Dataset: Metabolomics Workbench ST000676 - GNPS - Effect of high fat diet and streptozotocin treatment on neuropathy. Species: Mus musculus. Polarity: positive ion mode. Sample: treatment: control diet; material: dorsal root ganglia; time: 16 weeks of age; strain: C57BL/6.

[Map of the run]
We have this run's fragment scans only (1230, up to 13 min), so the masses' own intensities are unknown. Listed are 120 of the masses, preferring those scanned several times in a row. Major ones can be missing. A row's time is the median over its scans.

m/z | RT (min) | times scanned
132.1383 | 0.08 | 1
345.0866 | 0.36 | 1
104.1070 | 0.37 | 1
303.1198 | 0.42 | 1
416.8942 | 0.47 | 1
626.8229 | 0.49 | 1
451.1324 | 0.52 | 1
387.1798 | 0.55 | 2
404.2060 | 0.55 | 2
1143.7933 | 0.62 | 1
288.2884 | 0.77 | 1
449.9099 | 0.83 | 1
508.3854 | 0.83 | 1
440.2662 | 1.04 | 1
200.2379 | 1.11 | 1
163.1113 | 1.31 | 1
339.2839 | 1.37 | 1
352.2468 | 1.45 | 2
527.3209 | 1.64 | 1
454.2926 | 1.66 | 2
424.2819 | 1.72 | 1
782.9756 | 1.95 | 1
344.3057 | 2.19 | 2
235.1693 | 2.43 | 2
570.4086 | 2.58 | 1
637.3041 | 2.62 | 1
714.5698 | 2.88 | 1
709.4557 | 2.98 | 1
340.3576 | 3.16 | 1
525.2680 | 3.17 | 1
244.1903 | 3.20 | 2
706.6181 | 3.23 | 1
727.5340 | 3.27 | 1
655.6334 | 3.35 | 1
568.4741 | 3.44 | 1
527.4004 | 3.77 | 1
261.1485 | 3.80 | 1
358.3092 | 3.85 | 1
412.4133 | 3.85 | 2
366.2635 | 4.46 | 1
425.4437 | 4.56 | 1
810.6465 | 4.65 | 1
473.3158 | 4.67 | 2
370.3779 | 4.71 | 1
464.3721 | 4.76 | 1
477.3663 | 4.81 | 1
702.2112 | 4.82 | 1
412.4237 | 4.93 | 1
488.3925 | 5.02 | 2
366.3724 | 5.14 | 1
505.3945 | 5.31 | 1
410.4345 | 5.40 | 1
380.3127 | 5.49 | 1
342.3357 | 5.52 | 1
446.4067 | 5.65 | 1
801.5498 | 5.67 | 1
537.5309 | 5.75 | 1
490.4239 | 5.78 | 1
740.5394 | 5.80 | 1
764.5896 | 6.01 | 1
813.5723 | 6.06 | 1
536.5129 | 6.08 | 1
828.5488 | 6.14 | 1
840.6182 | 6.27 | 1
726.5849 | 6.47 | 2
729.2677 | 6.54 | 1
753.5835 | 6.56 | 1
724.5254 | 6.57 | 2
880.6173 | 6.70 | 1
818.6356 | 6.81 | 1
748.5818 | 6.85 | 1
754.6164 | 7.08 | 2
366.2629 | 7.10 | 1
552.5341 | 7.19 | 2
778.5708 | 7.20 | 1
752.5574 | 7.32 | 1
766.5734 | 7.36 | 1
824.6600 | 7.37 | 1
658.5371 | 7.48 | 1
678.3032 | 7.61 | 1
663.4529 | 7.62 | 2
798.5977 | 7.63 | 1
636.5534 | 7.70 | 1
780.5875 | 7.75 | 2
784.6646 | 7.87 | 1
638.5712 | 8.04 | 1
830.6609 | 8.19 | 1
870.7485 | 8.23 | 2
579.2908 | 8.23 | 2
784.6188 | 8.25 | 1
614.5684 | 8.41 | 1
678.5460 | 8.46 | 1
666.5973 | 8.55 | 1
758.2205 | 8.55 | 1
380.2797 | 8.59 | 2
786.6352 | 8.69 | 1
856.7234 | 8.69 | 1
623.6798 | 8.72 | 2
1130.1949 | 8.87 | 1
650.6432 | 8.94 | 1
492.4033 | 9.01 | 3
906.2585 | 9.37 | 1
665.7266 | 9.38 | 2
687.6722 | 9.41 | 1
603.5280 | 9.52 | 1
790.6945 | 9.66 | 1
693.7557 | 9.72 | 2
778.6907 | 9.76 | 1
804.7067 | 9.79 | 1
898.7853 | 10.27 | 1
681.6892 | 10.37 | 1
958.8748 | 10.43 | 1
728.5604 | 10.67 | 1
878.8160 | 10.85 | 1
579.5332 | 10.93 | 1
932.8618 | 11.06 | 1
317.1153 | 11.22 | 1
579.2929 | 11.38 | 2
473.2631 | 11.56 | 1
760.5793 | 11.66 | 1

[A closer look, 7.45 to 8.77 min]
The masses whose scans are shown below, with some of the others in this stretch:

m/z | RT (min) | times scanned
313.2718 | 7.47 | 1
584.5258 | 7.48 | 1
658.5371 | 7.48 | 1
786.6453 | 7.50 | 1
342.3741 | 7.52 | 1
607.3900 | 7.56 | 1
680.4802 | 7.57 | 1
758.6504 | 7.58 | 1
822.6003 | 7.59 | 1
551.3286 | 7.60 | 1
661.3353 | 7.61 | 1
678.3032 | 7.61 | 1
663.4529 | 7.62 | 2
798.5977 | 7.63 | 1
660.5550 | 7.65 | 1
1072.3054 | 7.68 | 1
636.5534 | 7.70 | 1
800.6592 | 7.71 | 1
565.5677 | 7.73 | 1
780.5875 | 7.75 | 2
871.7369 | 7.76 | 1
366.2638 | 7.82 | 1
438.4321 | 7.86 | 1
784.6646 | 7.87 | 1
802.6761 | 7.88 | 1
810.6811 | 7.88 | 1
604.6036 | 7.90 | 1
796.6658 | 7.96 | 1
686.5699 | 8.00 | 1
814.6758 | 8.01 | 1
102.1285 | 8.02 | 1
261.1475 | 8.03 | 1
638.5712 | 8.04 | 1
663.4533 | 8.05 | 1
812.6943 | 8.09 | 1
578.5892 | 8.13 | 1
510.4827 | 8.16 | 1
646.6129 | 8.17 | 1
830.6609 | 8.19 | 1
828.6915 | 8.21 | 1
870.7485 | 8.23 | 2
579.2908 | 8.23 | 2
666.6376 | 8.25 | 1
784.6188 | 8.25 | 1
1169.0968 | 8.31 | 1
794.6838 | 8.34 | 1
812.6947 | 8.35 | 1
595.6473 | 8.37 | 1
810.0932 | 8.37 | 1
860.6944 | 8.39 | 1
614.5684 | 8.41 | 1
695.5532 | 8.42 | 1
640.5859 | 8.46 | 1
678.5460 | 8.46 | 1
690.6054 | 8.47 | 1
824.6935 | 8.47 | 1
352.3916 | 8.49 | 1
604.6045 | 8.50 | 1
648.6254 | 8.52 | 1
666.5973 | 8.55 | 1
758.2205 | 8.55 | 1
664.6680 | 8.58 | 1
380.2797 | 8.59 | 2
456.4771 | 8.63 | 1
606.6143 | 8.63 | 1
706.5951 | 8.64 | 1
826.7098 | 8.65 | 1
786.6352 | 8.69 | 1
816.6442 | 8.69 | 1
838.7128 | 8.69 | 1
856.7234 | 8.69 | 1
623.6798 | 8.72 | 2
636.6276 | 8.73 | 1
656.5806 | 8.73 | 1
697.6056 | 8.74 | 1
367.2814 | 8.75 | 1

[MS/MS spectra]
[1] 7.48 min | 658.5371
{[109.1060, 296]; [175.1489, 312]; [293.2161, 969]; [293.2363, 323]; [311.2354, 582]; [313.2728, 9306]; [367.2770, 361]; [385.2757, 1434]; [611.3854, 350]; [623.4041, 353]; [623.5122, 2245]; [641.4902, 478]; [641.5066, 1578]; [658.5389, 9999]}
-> C41H72NO5+; most likely C41H68O5 as [M+NH4]+. No structure assigned. A better scan would help confirm this. Confidence 0.75.
Fragment ions:
- 658.5389: C41H72NO5+ precursor
- 385.2757: C25H37O3+
- 313.2728: C19H37O3+
- 311.2354: C22H31O+

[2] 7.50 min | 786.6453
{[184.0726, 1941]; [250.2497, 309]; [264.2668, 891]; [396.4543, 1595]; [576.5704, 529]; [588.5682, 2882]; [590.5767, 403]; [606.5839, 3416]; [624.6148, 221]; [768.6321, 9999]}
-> C45H88NO9+; most likely C45H87NO9 as [M+H]+. No structure assigned. Confidence 0.98. Class: Fatty Acyls.
Fragment ions:
- 768.6321: C45H86NO8+
- 606.5839: C39H76NO3+
- 588.5682: C39H74NO2+
- 576.5704: C38H74NO2+
- 396.4543: C27H58N+
- 264.2668: C18H34N+

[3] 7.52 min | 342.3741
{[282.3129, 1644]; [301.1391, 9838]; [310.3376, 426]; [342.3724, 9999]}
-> Best ion formula, uncertain: C22H48NO+. A better scan would help confirm this.

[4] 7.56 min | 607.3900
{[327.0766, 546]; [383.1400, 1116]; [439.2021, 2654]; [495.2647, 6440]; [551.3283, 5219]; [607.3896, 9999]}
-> C38H56O4P+; most likely C38H55O4P as [M+H]+. No structure assigned. Confidence 0.87. Class: Organic phosphoric acids and derivatives.
Fragment ions:
- 607.3896: C38H56O4P+ precursor
- 551.3283: C34H48O4P+
- 495.2647: C30H40O4P+
- 439.2021: C26H32O4P+
- 383.1400: C22H24O4P+
- 327.0766: C18H16O4P+
Structure candidates for C38H55O4P [M+H]+, most likely first:
- CC(C)(C)c1ccc(OP(=O)(Oc2ccc(C(C)(C)C)cc2C(C)(C)C)Oc2ccc(C(C)(C)C)cc2C(C)(C)C)cc1 (in silico): 0.16
- (2-tert-butylphenyl) bis(2,4-ditert-butylphenyl) phosphate, CC(C)(C)c1ccc(OP(=O)(Oc2ccccc2C(C)(C)C)Oc2ccc(C(C)(C)C)cc2C(C)(C)C)c(C(C)(C)C)c1: 0.04
- none of these: 0.80

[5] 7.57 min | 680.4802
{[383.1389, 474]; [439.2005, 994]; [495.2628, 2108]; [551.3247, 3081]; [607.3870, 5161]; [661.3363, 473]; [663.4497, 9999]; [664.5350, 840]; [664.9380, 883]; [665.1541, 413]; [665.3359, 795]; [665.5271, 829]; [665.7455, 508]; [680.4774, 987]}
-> [M+NH4]+ of C42H63O4P; best candidate, uncertain: Tris(2,4-di-tert-butylphenyl)phosphate, CC(C)(C)c1ccc(OP(=O)(Oc2ccc(C(C)(C)C)cc2C(C)(C)C)Oc2ccc(C(C)(C)C)cc2C(C)(C)C)c(C(C)(C)C)c1. Confidence 0.60. Class: Organic phosphoric acids and derivatives.
Fragment ions:
- 680.4774: C42H67NO4P+ precursor
- 663.4497: C42H64O4P+
- 607.3870: C38H56O4P+
- 551.3247: C34H48O4P+
- 495.2628: C30H40O4P+
- 439.2005: C26H32O4P+
- 383.1389: C22H24O4P+
Structure candidates for C42H63O4P [M+NH4]+, most likely first:
- Tris(2,4-di-tert-butylphenyl)phosphate, CC(C)(C)c1ccc(OP(=O)(Oc2ccc(C(C)(C)C)cc2C(C)(C)C)Oc2ccc(C(C)(C)C)cc2C(C)(C)C)c(C(C)(C)C)c1: 0.60
- tris(3,5-ditert-butylphenyl) phosphate, CC(C)(C)c1cc(OP(=O)(Oc2cc(C(C)(C)C)cc(C(C)(C)C)c2)Oc2cc(C(C)(C)C)cc(C(C)(C)C)c2)cc(C(C)(C)C)c1: 0.04
- none of these: 0.36

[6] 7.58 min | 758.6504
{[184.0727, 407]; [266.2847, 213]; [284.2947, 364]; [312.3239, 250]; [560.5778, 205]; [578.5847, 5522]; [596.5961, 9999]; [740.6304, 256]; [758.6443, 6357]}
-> Likely the lipid HexCer 38:0;O2 (C44H87NO8, [M+H]+). Confidence 0.85.
Fragment ions:
- 758.6443: C44H88NO8+ precursor
- 596.5961: C38H78NO3+
- 578.5847: C38H76NO2+

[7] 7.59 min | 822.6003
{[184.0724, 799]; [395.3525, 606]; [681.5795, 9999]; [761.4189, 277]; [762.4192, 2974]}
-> The ion is C47H85NO8P+.

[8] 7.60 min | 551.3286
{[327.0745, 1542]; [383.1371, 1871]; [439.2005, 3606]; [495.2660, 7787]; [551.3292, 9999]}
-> [M+H]+ of C34H47O4P; best candidate, uncertain: bis(2,4-ditert-butylphenyl) phenyl phosphate, CC(C)(C)c1ccc(OP(=O)(Oc2ccccc2)Oc2ccc(C(C)(C)C)cc2C(C)(C)C)c(C(C)(C)C)c1. Confidence 0.55. Class: Organic phosphoric acids and derivatives.
Fragment ions:
- 551.3292: C34H48O4P+ precursor
- 495.2660: C30H40O4P+
- 439.2005: C26H32O4P+
Structure candidates for C34H47O4P [M+H]+, most likely first:
- bis(2,4-ditert-butylphenyl) phenyl phosphate, CC(C)(C)c1ccc(OP(=O)(Oc2ccccc2)Oc2ccc(C(C)(C)C)cc2C(C)(C)C)c(C(C)(C)C)c1: 0.55
- none of these: 0.45

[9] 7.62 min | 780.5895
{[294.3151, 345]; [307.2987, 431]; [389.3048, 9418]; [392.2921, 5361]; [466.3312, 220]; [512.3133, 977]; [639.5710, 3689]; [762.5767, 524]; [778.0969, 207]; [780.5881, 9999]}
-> A weak lead: PE O-40:5, C45H82NO7P, [M+H]+. Confidence 0.52.
Fragment ions:
- 780.5881: C45H83NO7P+ precursor
- 762.5767: C45H81NO6P+
- 639.5710: C43H75O3+
- 512.3133: C27H47NO6P+
- 389.3048: C25H41O3+
- 307.2987: C21H39O+

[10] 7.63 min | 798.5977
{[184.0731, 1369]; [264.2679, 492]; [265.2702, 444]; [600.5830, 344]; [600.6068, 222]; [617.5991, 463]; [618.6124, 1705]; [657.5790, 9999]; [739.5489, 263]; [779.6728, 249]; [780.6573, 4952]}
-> The ion is C45H85NO8P+. Confidence 0.95. Class: Glycerophospholipids.
Fragment ions:
- 657.5790: C43H77O4+
- 264.2679: C18H34N+
- 184.0731: C5H15NO4P+

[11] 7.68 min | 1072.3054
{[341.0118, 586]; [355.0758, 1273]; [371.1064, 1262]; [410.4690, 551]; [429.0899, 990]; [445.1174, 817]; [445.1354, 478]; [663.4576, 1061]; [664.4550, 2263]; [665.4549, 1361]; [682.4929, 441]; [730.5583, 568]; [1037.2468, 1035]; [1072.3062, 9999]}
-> Reads as siloxane background ion. A better scan would help confirm this. Confidence 0.93.

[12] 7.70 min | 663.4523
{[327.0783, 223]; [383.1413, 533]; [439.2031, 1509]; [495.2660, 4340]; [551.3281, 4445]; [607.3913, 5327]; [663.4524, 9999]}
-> Comes out with scan 5, and the two masses fit one molecule, C42H63O4P, as [M+NH4]+ there and [M+H]+ here. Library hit: Tris(2,4-di-tert-butylphenyl)phosphate; C42H63O4P; [M+H]+; CC(C)(C)c1ccc(OP(=O)(Oc2ccc(C(C)(C)C)cc2C(C)(C)C)Oc2ccc(C(C)(C)C)cc2C(C)(C)C)c(C(C)(C)C)c1. Compound class: Organic phosphoric acids and derivatives.
Fragment ions:
- 663.4524: C42H64O4P+ precursor
- 607.3913: C38H56O4P+
- 551.3281: C34H48O4P+
- 495.2660: C30H40O4P+
- 439.2031: C26H32O4P+
- 383.1413: C22H24O4P+

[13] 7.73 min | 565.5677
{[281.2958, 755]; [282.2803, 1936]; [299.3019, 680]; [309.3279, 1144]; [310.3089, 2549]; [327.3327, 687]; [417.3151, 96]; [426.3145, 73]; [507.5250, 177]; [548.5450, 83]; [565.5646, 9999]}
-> [M+H]+ of C36H72N2O2; probably N-[2-(hexadecanoylamino)ethyl]octadecanamide, CCCCCCCCCCCCCCCCCC(=O)NCCNC(=O)CCCCCCCCCCCCCCC or a near isomer. Confidence 0.73. Class: Fatty Acyls.
Fragment ions:
- 565.5646: C36H73N2O2+ precursor
- 507.5250: C33H67N2O+
- 310.3089: C20H40NO+
- 309.3279: C20H41N2+
- 282.2803: C18H36NO+
- 281.2958: C18H37N2+

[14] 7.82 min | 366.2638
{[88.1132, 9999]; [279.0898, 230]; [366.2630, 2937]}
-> Best ion formula, uncertain: C21H36NO4+. A better scan would help confirm this.

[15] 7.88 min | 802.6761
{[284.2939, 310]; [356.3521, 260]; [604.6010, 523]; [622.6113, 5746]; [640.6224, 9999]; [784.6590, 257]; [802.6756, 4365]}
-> Likely the lipid HexCer 40:0;O3 (C46H91NO9, [M+H]+). Confidence 0.80.
Fragment ions:
- 802.6756: C46H92NO9+ precursor
- 640.6224: C40H82NO4+
- 622.6113: C40H80NO3+
- 604.6010: C40H78NO2+

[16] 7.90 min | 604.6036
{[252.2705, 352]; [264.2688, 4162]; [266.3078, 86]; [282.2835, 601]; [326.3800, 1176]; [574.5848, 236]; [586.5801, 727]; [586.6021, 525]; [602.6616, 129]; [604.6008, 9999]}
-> Best ion formula, uncertain: C40H78NO2+. A better scan would help confirm this. Confidence 0.72.
Fragment ions:
- 604.6008: C40H78NO2+ precursor
- 264.2688: C18H34N+

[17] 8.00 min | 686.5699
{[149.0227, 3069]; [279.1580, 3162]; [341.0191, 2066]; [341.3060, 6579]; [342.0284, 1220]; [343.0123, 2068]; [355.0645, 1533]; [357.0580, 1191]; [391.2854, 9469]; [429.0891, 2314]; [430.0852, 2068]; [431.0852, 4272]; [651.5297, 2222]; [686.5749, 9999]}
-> C43H76NO5+; most likely C43H72O5 as [M+NH4]+. No structure assigned. Confidence 0.94. Class: Glycerolipids.
Fragment ions:
- 686.5749: C43H76NO5+ precursor
- 651.5297: C43H71O4+
- 391.2854: C24H39O4+
- 341.3060: C21H41O3+
- 279.1580: C16H23O4+
- 149.0227: C8H5O3+

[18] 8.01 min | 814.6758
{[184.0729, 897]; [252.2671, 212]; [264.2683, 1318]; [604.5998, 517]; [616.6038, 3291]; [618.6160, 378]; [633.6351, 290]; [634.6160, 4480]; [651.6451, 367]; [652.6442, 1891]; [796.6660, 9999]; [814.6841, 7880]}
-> Best formula C47H91NO9 as [M+H]+; not identified further.
Fragment ions:
- 814.6841: C47H92NO9+ precursor
- 796.6660: C47H90NO8+
- 634.6160: C41H80NO3+
- 616.6038: C41H78NO2+
- 604.5998: C40H78NO2+
- 264.2683: C18H34N+

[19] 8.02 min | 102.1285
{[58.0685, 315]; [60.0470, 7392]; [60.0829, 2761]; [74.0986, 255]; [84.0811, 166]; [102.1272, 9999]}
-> Best ion formula, uncertain: C6H16N+.

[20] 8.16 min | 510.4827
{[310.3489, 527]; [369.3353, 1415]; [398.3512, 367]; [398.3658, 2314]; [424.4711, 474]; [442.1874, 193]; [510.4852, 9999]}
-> Best ion formula, uncertain: C30H65NNaO3+. Another ion of the same compound would help confirm this.

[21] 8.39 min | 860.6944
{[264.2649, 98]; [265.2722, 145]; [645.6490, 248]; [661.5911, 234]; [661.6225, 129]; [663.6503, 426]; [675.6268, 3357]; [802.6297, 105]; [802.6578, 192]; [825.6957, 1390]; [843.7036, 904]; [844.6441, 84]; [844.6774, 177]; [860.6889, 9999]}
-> Lipid HexCer 44:2;O2 (C50H95NO8, [M+Na]+); chains and positions are not fixed. Another ion of the same compound would help confirm this. Confidence 0.92.
Fragment ions:
- 860.6889: C50H95NNaO8+ precursor
- 645.6490: C42H86NaO2+

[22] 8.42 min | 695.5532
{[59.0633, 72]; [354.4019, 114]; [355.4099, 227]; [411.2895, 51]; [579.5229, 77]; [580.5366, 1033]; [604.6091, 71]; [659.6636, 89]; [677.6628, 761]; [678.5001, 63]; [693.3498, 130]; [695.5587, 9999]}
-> Best ion formula, uncertain: C43H76NaO5+. Another ion of the same compound would help confirm this.

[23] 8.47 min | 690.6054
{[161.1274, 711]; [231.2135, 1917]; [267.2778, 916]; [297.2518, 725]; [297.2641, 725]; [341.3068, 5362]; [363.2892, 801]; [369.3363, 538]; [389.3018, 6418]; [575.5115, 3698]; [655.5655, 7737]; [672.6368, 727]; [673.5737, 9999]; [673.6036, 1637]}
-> The ion is C43H80NO5+. Confidence 1.00. Class: Glycerolipids.
Fragment ions:
- 673.6036: C43H79NO4+•
- 673.5737: C43H77O5+
- 655.5655: C43H75O4+
- 369.3363: C23H45O3+
- 363.2892: C23H39O3+

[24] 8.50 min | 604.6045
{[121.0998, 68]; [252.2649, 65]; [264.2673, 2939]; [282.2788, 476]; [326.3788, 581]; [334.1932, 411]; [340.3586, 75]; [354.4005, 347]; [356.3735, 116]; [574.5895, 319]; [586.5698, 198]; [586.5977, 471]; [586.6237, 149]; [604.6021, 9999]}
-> Best ion formula, uncertain: C40H78NO2+. Confidence 0.87. Class: Sphingolipids.
Fragment ions:
- 604.6021: C40H78NO2+ precursor
- 574.5895: C39H76NO+
- 326.3788: C22H48N+
- 282.2788: C18H36NO+
- 264.2673: C18H34N+

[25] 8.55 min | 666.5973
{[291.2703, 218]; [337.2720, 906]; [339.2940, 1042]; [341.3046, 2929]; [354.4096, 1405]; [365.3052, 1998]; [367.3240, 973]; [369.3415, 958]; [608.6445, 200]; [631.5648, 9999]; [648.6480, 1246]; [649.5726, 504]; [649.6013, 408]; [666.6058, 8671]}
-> C41H80NO5+; most likely C41H76O5 as [M+NH4]+. No structure assigned. Confidence 0.98. Class: Glycerolipids.
Fragment ions:
- 666.6058: C41H80NO5+ precursor
- 649.5726: C41H77O5+
- 631.5648: C41H75O4+
- 365.3052: C23H41O3+
- 354.4096: C24H52N+
- 341.3046: C21H41O3+
- 337.2720: C21H37O3+

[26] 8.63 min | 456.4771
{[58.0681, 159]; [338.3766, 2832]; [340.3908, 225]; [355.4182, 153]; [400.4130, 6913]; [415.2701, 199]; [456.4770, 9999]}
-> The ion is C29H62NO2+. Confidence 0.97.
Fragment ions:
- 456.4770: C29H62NO2+ precursor
- 400.4130: C25H54NO2+
- 338.3766: C23H48N+

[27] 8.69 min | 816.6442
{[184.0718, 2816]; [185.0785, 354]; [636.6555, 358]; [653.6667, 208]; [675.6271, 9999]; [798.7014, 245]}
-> Formula only (level 4): ion C46H91NO8P+; adduct uncertain.
Fragment ions:
- 675.6271: C44H83O4+

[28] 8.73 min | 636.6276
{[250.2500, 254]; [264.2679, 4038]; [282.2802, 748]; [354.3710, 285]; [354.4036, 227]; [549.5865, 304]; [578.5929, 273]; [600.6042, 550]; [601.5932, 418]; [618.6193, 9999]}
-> ceramide; Cer 18:1;O2/23:0; C41H81NO3; [M+H]+.
Fragment ions:
- 618.6193: C41H80NO2+
- 601.5932: C41H77O2+
- 600.6042: C41H78NO+
- 282.2802: C18H36NO+
- 264.2679: C18H34N+

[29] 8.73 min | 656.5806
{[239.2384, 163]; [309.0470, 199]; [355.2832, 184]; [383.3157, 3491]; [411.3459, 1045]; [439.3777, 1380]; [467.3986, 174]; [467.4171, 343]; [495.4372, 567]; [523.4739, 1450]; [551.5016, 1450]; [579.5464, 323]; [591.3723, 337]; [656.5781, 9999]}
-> The ion is C39H78NO6+. Confidence 1.00. Class: Glycerolipids.
Fragment ions:
- 656.5781: C39H78NO6+ precursor
- 551.5016: C35H67O4+
- 495.4372: C31H59O4+
- 439.3777: C27H51O4+
- 411.3459: C25H47O4+
- 383.3157: C23H43O4+
- 355.2832: C21H39O4+

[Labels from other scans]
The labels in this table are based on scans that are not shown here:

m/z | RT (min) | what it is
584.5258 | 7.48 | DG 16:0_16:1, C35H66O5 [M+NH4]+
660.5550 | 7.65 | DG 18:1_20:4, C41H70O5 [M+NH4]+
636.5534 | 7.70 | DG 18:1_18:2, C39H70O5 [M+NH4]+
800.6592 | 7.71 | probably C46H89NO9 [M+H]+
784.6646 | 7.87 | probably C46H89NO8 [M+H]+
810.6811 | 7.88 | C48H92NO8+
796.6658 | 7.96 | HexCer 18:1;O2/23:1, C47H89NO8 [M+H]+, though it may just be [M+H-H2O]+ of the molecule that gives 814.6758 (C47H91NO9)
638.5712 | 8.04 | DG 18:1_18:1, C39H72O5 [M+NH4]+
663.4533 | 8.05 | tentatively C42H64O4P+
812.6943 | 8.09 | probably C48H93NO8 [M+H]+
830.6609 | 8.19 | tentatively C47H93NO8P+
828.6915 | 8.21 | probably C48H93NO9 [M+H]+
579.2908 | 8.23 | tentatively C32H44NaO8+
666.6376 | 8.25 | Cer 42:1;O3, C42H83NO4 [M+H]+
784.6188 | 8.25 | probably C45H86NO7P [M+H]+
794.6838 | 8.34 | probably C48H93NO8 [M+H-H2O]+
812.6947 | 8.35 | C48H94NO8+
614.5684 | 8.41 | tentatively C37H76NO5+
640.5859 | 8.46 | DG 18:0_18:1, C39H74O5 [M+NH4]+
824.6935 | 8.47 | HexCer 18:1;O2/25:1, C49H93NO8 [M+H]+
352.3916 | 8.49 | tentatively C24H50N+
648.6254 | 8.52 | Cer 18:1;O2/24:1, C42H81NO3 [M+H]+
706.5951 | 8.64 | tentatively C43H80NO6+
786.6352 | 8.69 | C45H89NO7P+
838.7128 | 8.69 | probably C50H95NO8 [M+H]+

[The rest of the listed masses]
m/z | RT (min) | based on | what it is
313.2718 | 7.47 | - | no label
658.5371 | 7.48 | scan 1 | probably C41H68O5 [M+NH4]+
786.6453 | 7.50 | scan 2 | probably C45H87NO9 [M+H]+
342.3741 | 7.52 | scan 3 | tentatively C22H48NO+
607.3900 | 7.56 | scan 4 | probably C38H55O4P [M+H]+
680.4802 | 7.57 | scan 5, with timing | probably [M+NH4]+ of the molecule that gives 663.4529 (putatively Tris(2,4-di-tert-butylphenyl)phosphate), usually a lab contaminant
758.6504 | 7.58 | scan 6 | likely HexCer 38:0;O2, C44H87NO8 [M+H]+
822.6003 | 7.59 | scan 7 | probably C47H85NO8P+
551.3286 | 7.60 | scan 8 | tentatively bis(2,4-ditert-butylphenyl) phenyl phosphate, C34H47O4P [M+H]+, usually a lab contaminant
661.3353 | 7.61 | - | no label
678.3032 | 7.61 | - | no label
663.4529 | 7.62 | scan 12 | putatively Tris(2,4-di-tert-butylphenyl)phosphate, C42H63O4P [M+H]+, usually a lab contaminant
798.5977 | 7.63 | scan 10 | C45H85NO8P+
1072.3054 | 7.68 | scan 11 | probably a siloxane background ion
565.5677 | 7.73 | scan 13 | likely N-[2-(hexadecanoylamino)ethyl]octadecanamide or an isomer, C36H72N2O2 [M+H]+, usually a lab contaminant
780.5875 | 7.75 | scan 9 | tentatively PE O-40:5, C45H82NO7P [M+H]+
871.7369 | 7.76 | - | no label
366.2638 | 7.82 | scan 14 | tentatively C21H36NO4+
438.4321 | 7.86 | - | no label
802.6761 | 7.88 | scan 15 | likely HexCer 40:0;O3, C46H91NO9 [M+H]+
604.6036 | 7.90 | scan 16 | tentatively C40H78NO2+
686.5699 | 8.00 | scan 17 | probably C43H72O5 [M+NH4]+
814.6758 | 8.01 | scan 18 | probably C47H91NO9 [M+H]+
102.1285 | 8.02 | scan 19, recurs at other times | tentatively C6H16N+ (perhaps background, or a peak's tail)
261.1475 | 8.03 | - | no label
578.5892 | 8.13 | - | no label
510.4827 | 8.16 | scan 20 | tentatively C30H65NNaO3+
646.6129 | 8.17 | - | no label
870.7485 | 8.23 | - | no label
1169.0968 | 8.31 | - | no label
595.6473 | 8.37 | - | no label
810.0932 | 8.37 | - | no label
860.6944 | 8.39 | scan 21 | likely HexCer 44:2;O2, C50H95NO8 [M+Na]+
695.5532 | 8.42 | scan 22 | tentatively C43H76NaO5+
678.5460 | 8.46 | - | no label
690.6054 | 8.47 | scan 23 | C43H80NO5+
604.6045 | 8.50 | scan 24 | tentatively C40H78NO2+
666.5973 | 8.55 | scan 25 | probably C41H76O5 [M+NH4]+
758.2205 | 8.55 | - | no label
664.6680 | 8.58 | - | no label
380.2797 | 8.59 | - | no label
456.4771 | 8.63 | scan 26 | C29H62NO2+
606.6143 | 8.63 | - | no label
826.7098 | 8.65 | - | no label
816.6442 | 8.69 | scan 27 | C46H91NO8P+
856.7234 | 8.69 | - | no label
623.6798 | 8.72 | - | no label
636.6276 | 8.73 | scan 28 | Cer 18:1;O2/23:0, C41H81NO3 [M+H]+
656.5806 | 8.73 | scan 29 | C39H78NO6+
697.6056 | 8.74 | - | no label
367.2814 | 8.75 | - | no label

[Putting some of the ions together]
- At 7.62 min, 2 masses probably come from one molecule, putatively Tris(2,4-di-tert-butylphenyl)phosphate (C42H63O4P), usually a lab contaminant: 663.4529 [M+H]+ and 680.4802 [M+NH4]+.